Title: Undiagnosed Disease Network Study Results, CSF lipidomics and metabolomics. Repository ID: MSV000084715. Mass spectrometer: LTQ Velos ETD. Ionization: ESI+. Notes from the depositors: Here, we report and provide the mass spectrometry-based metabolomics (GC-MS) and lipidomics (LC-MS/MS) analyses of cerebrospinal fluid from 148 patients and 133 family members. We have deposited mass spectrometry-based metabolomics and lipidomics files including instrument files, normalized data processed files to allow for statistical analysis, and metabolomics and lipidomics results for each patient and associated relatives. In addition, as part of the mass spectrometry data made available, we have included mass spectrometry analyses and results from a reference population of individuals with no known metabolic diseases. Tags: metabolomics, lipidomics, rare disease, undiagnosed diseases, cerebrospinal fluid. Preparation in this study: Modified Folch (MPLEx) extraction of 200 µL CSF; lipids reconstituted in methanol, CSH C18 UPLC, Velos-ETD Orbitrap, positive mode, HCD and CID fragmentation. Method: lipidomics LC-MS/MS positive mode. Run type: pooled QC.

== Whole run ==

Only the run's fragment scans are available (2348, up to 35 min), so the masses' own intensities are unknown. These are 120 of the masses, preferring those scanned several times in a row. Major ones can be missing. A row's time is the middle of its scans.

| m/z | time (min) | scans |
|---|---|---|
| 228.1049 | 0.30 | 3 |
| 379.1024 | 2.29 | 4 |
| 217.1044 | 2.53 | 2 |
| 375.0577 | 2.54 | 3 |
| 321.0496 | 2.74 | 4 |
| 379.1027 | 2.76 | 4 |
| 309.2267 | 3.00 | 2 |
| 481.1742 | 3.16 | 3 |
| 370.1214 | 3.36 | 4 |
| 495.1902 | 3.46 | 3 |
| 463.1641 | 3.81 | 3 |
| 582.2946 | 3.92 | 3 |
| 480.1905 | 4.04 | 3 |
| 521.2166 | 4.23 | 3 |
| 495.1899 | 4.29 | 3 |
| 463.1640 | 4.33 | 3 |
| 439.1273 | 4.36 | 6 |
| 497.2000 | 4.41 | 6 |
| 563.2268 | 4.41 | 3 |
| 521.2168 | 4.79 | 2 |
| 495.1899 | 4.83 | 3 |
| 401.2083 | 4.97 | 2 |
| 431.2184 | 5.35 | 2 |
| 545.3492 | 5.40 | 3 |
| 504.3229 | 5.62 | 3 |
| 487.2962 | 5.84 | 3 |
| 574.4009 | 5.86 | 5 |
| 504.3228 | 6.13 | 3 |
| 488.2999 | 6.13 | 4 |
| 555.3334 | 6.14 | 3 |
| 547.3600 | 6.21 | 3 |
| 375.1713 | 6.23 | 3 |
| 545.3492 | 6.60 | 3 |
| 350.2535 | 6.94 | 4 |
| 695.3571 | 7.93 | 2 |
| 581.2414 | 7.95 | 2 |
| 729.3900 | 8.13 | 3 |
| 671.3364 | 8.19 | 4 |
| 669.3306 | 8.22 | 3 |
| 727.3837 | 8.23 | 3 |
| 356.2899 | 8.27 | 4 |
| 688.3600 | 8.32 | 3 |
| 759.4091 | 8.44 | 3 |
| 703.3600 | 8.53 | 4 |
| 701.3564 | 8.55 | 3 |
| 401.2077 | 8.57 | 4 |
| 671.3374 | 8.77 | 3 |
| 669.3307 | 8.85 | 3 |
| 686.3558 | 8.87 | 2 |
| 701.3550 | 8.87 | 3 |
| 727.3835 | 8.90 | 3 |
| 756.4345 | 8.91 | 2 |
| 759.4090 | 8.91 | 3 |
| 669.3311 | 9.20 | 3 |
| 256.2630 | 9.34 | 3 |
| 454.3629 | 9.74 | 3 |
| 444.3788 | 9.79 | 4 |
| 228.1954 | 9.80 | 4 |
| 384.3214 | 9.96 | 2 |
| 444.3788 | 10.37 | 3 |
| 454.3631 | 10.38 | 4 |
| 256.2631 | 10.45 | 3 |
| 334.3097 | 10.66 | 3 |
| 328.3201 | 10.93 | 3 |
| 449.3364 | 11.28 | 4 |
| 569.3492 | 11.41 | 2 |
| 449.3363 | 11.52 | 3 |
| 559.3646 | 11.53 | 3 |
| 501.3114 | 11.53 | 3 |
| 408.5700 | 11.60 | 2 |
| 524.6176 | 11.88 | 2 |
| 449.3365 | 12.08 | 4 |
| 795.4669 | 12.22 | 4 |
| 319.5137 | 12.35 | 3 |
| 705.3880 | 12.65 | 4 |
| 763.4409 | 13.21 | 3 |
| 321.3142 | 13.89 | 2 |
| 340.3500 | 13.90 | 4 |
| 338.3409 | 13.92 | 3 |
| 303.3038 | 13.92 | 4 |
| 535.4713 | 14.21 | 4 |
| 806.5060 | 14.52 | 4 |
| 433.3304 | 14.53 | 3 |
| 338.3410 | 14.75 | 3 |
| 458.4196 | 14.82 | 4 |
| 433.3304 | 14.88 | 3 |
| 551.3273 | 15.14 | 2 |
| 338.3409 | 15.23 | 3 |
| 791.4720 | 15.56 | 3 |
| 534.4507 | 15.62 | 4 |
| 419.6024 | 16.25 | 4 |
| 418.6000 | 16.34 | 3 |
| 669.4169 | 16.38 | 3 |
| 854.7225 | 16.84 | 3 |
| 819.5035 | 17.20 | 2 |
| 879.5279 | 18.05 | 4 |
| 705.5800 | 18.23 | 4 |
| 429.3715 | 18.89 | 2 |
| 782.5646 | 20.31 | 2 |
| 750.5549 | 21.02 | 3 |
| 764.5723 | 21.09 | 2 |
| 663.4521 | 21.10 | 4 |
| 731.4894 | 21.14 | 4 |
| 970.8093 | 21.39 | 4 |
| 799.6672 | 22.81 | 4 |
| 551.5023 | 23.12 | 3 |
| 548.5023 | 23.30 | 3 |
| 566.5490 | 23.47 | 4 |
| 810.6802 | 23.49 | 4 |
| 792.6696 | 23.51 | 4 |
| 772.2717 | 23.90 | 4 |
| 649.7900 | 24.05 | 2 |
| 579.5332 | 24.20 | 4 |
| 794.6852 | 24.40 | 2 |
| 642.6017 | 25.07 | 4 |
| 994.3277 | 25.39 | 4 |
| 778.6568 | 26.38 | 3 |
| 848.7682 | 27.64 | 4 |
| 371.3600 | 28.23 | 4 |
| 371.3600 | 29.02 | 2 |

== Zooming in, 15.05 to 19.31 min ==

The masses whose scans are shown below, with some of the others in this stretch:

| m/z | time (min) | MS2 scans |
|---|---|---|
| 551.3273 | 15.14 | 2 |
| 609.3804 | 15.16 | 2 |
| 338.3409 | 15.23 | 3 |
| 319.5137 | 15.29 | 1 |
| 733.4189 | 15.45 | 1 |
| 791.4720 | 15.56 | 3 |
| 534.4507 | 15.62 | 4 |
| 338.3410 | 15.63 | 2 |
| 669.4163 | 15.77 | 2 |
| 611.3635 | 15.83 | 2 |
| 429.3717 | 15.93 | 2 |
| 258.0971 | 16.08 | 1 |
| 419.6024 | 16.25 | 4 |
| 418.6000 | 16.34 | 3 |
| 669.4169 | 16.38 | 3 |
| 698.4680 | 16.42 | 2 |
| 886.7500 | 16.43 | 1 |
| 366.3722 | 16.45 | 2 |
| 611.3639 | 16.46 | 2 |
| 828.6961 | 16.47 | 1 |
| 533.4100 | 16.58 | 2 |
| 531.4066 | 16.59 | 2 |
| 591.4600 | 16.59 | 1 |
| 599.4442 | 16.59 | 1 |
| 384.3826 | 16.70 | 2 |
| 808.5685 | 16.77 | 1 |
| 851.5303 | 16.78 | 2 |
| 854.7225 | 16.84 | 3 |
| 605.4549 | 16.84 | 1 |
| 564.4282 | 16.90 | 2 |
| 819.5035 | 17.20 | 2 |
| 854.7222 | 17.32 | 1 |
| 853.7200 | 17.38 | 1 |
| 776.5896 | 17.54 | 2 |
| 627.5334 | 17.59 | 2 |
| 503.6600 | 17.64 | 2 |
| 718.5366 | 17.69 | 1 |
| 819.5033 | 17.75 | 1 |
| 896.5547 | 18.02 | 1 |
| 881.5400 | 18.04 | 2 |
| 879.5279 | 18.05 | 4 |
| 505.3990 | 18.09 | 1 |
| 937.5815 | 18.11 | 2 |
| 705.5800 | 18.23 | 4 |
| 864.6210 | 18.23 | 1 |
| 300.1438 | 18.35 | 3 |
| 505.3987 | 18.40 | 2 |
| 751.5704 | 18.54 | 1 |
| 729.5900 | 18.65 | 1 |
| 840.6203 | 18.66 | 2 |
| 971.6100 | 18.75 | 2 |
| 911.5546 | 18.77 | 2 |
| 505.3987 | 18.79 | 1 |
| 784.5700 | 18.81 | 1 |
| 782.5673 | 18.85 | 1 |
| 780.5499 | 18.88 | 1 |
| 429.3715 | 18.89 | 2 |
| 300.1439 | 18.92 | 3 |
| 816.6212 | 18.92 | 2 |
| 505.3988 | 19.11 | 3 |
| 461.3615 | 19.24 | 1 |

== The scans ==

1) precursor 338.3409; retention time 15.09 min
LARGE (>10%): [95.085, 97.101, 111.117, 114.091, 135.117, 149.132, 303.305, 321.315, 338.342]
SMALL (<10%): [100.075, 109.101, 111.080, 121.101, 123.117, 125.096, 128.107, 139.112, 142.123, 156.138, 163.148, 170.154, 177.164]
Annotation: [M+H]+ of FA 22:1 amide, C22H43NO; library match, given at the level the spectrum supports. Class: fatty acid amide.
Assigned peaks:
  338.342: precursor
  321.315: C22H41O+ loss of NH3
  303.305: C22H39+ loss of H2O + NH3
  177.164: C13H21+
  170.154: C10H20NO+
  163.148: C12H19+
  156.138: C9H18NO+
  149.132: C11H17+
  142.123: C8H16NO+
  139.112: C9H15O+
  135.117: C10H15+
  128.107: C7H14NO+
  123.117: C9H15+
  121.101: C9H13+
  114.091: C6H12NO+
  111.117: C8H15+
  109.101: C8H13+
  97.101: C7H13+

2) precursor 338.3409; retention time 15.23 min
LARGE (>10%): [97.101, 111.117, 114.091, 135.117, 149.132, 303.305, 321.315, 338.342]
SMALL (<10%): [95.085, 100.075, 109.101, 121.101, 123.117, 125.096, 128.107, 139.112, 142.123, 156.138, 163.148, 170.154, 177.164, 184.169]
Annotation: [M+H]+ of FA 22:1 amide, C22H43NO; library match, given at the level the spectrum supports. Double-bond position and branching are not determined. Compound class: fatty acid amide.
Assigned peaks:
  338.342: precursor
  321.315: C22H41O+ loss of NH3
  303.305: C22H39+ loss of H2O + NH3
  184.169: C11H22NO+
  177.164: C13H21+
  170.154: C10H20NO+
  163.148: C12H19+
  156.138: C9H18NO+
  149.132: C11H17+
  142.123: C8H16NO+
  139.112: C9H15O+
  135.117: C10H15+
  128.107: C7H14NO+
  123.117: C9H15+
  121.101: C9H13+
  114.091: C6H12NO+
  111.117: C8H15+
  109.101: C8H13+
  97.101: C7H13+

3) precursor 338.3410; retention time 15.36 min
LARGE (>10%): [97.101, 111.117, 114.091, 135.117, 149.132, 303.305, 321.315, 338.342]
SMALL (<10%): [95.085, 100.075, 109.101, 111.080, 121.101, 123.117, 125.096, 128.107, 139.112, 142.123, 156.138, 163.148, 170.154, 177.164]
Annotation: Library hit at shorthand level: FA 22:1 amide | C22H43NO | [M+H]+. (fatty acid amide).
Assigned peaks:
  338.342: precursor
  321.315: C22H41O+ loss of NH3
  303.305: C22H39+ loss of H2O + NH3
  177.164: C13H21+
  170.154: C10H20NO+
  163.148: C12H19+
  156.138: C9H18NO+
  149.132: C11H17+
  142.123: C8H16NO+
  139.112: C9H15O+
  135.117: C10H15+
  128.107: C7H14NO+
  123.117: C9H15+
  121.101: C9H13+
  114.091: C6H12NO+
  111.117: C8H15+
  109.101: C8H13+
  97.101: C7H13+

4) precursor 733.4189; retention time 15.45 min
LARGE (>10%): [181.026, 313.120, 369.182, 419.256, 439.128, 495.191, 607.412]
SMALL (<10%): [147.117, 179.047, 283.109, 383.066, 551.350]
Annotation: Formula candidates: C37H67O10P2+ 0.41; C42H63NaO7P+ 0.10. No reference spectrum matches.

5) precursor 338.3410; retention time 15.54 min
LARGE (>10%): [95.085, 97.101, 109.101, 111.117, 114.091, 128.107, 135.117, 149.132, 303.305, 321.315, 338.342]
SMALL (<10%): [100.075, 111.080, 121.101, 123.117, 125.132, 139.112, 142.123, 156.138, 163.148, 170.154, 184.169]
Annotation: [M+H]+ of FA 22:1 amide, C22H43NO; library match, given at the level the spectrum supports. Double-bond position and branching are not determined. Compound class: fatty acid amide.
Assigned peaks:
  338.342: precursor
  321.315: C22H41O+ loss of NH3
  303.305: C22H39+ loss of H2O + NH3
  184.169: C11H22NO+
  170.154: C10H20NO+
  163.148: C12H19+
  156.138: C9H18NO+
  149.132: C11H17+
  142.123: C8H16NO+
  139.112: C9H15O+
  135.117: C10H15+
  128.107: C7H14NO+
  125.132: C9H17+
  123.117: C9H15+
  121.101: C9H13+
  114.091: C6H12NO+
  111.117: C8H15+
  109.101: C8H13+
  97.101: C7H13+

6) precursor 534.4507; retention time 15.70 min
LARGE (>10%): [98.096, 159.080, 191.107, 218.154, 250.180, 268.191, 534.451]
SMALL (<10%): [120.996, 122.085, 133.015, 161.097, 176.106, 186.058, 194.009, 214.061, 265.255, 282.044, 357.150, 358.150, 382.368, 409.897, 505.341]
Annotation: Ion C33H60NO4+, likely [M+H]+ of C33H59NO4; structure open.
Assigned peaks:
  534.451: precursor
  382.368: C24H48NO2+
  268.191: C15H26NO3+
  250.180: C15H24NO2+
  218.154: C14H20NO+
  191.107: C12H15O2+
  176.106: C11H14NO+
  161.097: C11H13O+
  159.080: C11H11O+
  98.096: C6H12N+
Candidates for C33H59NO4 [M+H]+, with the chance of each:
  CCCCCCCCCCCCCCCCCC(=O)OC(CNC(C)C)COc1ccc(CCOC)cc1 (in silico): 0.20
  not listed: 0.80

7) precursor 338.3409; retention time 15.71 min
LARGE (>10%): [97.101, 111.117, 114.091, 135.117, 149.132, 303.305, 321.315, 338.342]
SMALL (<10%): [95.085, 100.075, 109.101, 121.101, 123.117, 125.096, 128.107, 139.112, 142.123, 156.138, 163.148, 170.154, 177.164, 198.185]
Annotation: Lipid FA 22:1 amide (C22H43NO, [M+H]+), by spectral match. Double-bond position and branching are not determined. (fatty acid amide).
Assigned peaks:
  338.342: precursor
  321.315: C22H41O+ loss of NH3
  303.305: C22H39+ loss of H2O + NH3
  198.185: C12H24NO+
  177.164: C13H21+
  170.154: C10H20NO+
  163.148: C12H19+
  156.138: C9H18NO+
  149.132: C11H17+
  142.123: C8H16NO+
  139.112: C9H15O+
  135.117: C10H15+
  128.107: C7H14NO+
  123.117: C9H15+
  121.101: C9H13+
  114.091: C6H12NO+
  111.117: C8H15+
  109.101: C8H13+
  97.101: C7H13+

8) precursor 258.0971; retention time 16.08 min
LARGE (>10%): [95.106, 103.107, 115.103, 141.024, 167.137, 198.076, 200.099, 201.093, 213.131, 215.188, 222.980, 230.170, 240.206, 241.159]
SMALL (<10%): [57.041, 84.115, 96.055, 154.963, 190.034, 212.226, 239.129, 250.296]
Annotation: Losses from the precursor: C2H4O2 to 198.076. By mass alone: 96.055 C4H6N3+. No formula scored well. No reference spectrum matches.

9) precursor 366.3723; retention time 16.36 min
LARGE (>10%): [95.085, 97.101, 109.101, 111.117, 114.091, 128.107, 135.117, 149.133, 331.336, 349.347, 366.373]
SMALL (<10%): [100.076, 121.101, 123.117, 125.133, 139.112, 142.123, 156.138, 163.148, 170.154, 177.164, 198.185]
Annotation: Ion C24H48NO+, likely [M+H]+ of C24H47NO; structure open. Likely class: Fatty Acyls.
Assigned peaks:
  366.373: precursor
  349.347: C24H45O+ loss of NH3
  331.336: C24H43+ loss of H2O + NH3
  198.185: C12H24NO+
  177.164: C13H21+
  170.154: C10H20NO+
  163.148: C12H19+
  156.138: C9H18NO+
  149.133: C11H17+
  142.123: C8H16NO+
  139.112: C9H15O+
  135.117: C10H15+
  128.107: C7H14NO+
  125.133: C9H17+
  123.117: C9H15+
  121.101: C9H13+
  114.091: C6H12NO+
  111.117: C8H15+
  109.101: C8H13+
  100.076: C5H10NO+
  97.101: C7H13+
  95.085: C7H11+

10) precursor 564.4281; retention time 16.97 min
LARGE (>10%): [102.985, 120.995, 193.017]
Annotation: Composition C30H62NO6S+; not identified further.
Assigned peaks:
  193.017: C6H9O5S+
  120.995: C3H5O3S+
  102.985: C3H3O2S+

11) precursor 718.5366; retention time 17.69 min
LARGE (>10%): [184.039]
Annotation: Composition C39H77NO8P+; not identified further.
Assigned peaks:
  184.039: C11H6NO2+

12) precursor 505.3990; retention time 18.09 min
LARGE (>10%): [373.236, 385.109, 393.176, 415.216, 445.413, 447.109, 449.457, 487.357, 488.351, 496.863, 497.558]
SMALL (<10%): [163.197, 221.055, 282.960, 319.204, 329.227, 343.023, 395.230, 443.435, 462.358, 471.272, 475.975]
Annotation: Tentative composition C30H53N2O4+. A better scan would help confirm this. Some main peaks are unassigned, so the spectrum may be mixed.

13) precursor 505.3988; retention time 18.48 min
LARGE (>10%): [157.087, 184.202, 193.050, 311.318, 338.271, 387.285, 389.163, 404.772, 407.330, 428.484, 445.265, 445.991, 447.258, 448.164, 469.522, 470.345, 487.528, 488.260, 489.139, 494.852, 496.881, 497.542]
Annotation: Tentative composition C30H53N2O4+. A better scan would help confirm this.

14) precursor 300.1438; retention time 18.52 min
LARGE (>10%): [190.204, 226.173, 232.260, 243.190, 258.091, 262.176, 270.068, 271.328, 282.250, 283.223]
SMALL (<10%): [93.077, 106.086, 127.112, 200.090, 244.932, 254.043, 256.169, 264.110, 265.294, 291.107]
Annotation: By mass alone: 127.112 C8H15O+, 106.086 C4H12NO2+. No formula scored well. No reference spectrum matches.

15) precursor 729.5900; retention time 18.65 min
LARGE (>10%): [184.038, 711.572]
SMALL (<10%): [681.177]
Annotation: Composition C41H82N2O6P+; not identified further. A better scan would help confirm this.

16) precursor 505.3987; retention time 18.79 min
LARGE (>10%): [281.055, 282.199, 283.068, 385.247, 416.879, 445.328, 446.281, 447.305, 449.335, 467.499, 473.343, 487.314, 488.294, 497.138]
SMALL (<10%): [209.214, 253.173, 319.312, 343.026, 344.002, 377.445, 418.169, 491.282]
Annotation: Tentative composition C30H53N2O4+. A better scan would help confirm this. Some main peaks are unassigned, so the spectrum may be mixed.

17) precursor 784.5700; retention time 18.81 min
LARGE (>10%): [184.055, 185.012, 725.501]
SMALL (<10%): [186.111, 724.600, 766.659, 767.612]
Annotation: Tentative composition C42H82NNaO8P+. The selected precursor is its M+2 isotope peak.

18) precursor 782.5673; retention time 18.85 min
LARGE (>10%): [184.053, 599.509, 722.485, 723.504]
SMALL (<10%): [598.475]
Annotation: Tentative composition C44H81NO8P+. A better scan would help confirm this. Some main peaks are unassigned, so the spectrum may be mixed.

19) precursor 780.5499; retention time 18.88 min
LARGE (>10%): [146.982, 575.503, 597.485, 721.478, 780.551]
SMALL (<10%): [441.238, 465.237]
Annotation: Ion C42H80NNaO8P+, likely [M+Na]+ of C42H80NO8P; structure open. Likely class: Glycerophospholipids.
Assigned peaks:
  780.551: precursor
  721.478: C39H71NaO8P+ loss of C3H9N
  575.503: C37H67O4+
  465.237: C23H39NaO6P+
  146.982: C2H5NaO4P+

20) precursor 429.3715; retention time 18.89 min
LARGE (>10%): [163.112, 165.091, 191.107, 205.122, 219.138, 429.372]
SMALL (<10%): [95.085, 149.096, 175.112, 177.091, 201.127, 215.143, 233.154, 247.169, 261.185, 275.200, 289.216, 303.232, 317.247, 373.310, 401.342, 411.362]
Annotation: Composition C29H49O2+; not identified further. Likely class: Prenol lipids.
Assigned peaks:
  429.372: precursor
  411.362: C29H47O+ loss of H2O
  401.342: C27H45O2+ loss of C2H4
  303.232: C20H31O2+
  289.216: C19H29O2+
  275.200: C18H27O2+
  247.169: C16H23O2+
  233.154: C15H21O2+
  219.138: C14H19O2+
  205.122: C13H17O2+
  191.107: C12H15O2+
  177.091: C11H13O2+
  175.112: C12H15O+
  165.091: C10H13O2+
  163.112: C11H15O+
  149.096: C10H13O+

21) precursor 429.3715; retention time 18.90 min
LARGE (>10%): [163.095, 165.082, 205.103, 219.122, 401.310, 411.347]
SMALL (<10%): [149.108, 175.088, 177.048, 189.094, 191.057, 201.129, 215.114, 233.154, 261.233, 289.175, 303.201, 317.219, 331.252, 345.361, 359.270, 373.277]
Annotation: Tentative composition C29H49O2+. A better scan would help confirm this. Some main peaks are unassigned, so the spectrum may be mixed.

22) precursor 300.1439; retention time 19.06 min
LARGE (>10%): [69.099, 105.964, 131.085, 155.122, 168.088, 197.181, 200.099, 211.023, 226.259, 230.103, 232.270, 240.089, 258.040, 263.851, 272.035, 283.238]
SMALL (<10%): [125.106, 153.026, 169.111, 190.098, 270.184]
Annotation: By mass alone: 168.088 C6H10N5O+, 131.085 C10H11+. No formula scored well. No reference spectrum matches.

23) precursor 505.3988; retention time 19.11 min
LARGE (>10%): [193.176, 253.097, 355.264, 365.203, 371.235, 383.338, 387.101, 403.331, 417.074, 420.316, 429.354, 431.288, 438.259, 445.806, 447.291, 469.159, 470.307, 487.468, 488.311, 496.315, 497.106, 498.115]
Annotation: Tentative composition C30H53N2O4+. A better scan would help confirm this. Some main peaks are unassigned, so the spectrum may be mixed.

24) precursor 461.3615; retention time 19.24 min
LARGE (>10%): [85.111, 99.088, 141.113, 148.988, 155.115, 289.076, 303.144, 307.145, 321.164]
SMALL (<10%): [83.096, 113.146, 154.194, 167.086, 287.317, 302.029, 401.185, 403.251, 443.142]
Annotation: Composition C29H49O4+; not identified further. A better scan would help confirm this. Some main peaks are unassigned, so the spectrum may be mixed.

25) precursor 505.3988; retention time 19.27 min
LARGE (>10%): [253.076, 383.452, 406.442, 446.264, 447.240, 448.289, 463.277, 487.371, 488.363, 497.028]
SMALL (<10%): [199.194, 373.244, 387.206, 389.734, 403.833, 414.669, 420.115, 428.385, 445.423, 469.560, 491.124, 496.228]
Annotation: Tentative composition C30H53N2O4+. A better scan would help confirm this. Some main peaks are unassigned, so the spectrum may be mixed.

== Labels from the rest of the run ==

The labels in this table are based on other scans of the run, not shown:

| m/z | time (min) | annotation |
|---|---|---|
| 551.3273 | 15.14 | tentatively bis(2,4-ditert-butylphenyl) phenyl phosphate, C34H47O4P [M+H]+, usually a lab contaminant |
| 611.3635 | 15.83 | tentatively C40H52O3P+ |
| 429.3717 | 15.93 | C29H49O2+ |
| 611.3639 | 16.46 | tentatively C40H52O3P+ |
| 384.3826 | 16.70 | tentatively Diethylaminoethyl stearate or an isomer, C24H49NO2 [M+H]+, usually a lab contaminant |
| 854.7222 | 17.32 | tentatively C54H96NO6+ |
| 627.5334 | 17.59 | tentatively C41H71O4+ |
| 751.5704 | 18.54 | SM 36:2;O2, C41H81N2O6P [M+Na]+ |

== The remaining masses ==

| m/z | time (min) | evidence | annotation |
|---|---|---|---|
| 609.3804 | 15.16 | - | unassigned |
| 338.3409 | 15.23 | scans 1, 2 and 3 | putatively FA 22:1 amide, C22H43NO [M+H]+, usually a lab contaminant |
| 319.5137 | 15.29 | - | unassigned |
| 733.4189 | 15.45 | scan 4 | unassigned |
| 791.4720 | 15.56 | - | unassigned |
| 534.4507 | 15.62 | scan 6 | probably C33H59NO4 [M+H]+ |
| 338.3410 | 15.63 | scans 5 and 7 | putatively FA 22:1 amide, C22H43NO [M+H]+, usually a lab contaminant |
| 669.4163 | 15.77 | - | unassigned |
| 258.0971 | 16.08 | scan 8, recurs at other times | unassigned (perhaps background, or a peak's tail) |
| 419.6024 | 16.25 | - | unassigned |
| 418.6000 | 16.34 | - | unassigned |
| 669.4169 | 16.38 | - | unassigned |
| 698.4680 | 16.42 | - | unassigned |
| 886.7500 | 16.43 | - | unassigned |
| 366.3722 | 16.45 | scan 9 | probably C24H47NO [M+H]+ |
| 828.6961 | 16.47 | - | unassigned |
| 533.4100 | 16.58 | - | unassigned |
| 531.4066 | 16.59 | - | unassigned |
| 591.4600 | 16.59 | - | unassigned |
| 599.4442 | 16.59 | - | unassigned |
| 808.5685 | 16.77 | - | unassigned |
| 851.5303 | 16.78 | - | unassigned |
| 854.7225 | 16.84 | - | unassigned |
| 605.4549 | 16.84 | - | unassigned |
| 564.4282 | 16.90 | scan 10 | C30H62NO6S+ |
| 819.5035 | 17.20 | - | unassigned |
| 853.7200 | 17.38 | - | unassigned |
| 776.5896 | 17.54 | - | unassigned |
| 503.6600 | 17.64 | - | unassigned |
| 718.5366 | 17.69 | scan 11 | C39H77NO8P+ |
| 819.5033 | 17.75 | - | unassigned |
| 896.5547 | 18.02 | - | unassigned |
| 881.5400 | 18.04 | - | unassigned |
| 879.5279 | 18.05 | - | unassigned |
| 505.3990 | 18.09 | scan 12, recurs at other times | tentatively C30H53N2O4+ (the spectrum may be mixed) (perhaps background, or a peak's tail) |
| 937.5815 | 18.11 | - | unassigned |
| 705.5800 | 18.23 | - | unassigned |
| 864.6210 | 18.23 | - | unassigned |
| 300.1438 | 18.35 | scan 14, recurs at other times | unassigned (perhaps background, or a peak's tail) |
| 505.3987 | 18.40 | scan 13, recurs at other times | tentatively C30H53N2O4+ (perhaps background, or a peak's tail) |
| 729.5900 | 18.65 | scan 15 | probably C41H82N2O6P+ |
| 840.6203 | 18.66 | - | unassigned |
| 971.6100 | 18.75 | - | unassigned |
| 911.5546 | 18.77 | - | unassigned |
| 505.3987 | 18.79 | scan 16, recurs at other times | tentatively C30H53N2O4+ (the spectrum may be mixed) (perhaps background, or a peak's tail) |
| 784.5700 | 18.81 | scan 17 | perhaps an isotope peak of C42H82NNaO8P+ |
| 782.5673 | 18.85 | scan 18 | tentatively C44H81NO8P+ (the spectrum may be mixed) |
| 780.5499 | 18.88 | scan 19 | probably C42H80NO8P [M+Na]+ |
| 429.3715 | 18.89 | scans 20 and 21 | C29H49O2+ |
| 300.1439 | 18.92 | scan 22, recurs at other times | unassigned (perhaps background, or a peak's tail) |
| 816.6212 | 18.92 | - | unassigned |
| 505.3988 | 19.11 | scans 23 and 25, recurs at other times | tentatively C30H53N2O4+ (the spectrum may be mixed) (perhaps background, or a peak's tail) |
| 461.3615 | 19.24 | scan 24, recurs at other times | probably C29H49O4+ (the spectrum may be mixed) (perhaps background, or a peak's tail) |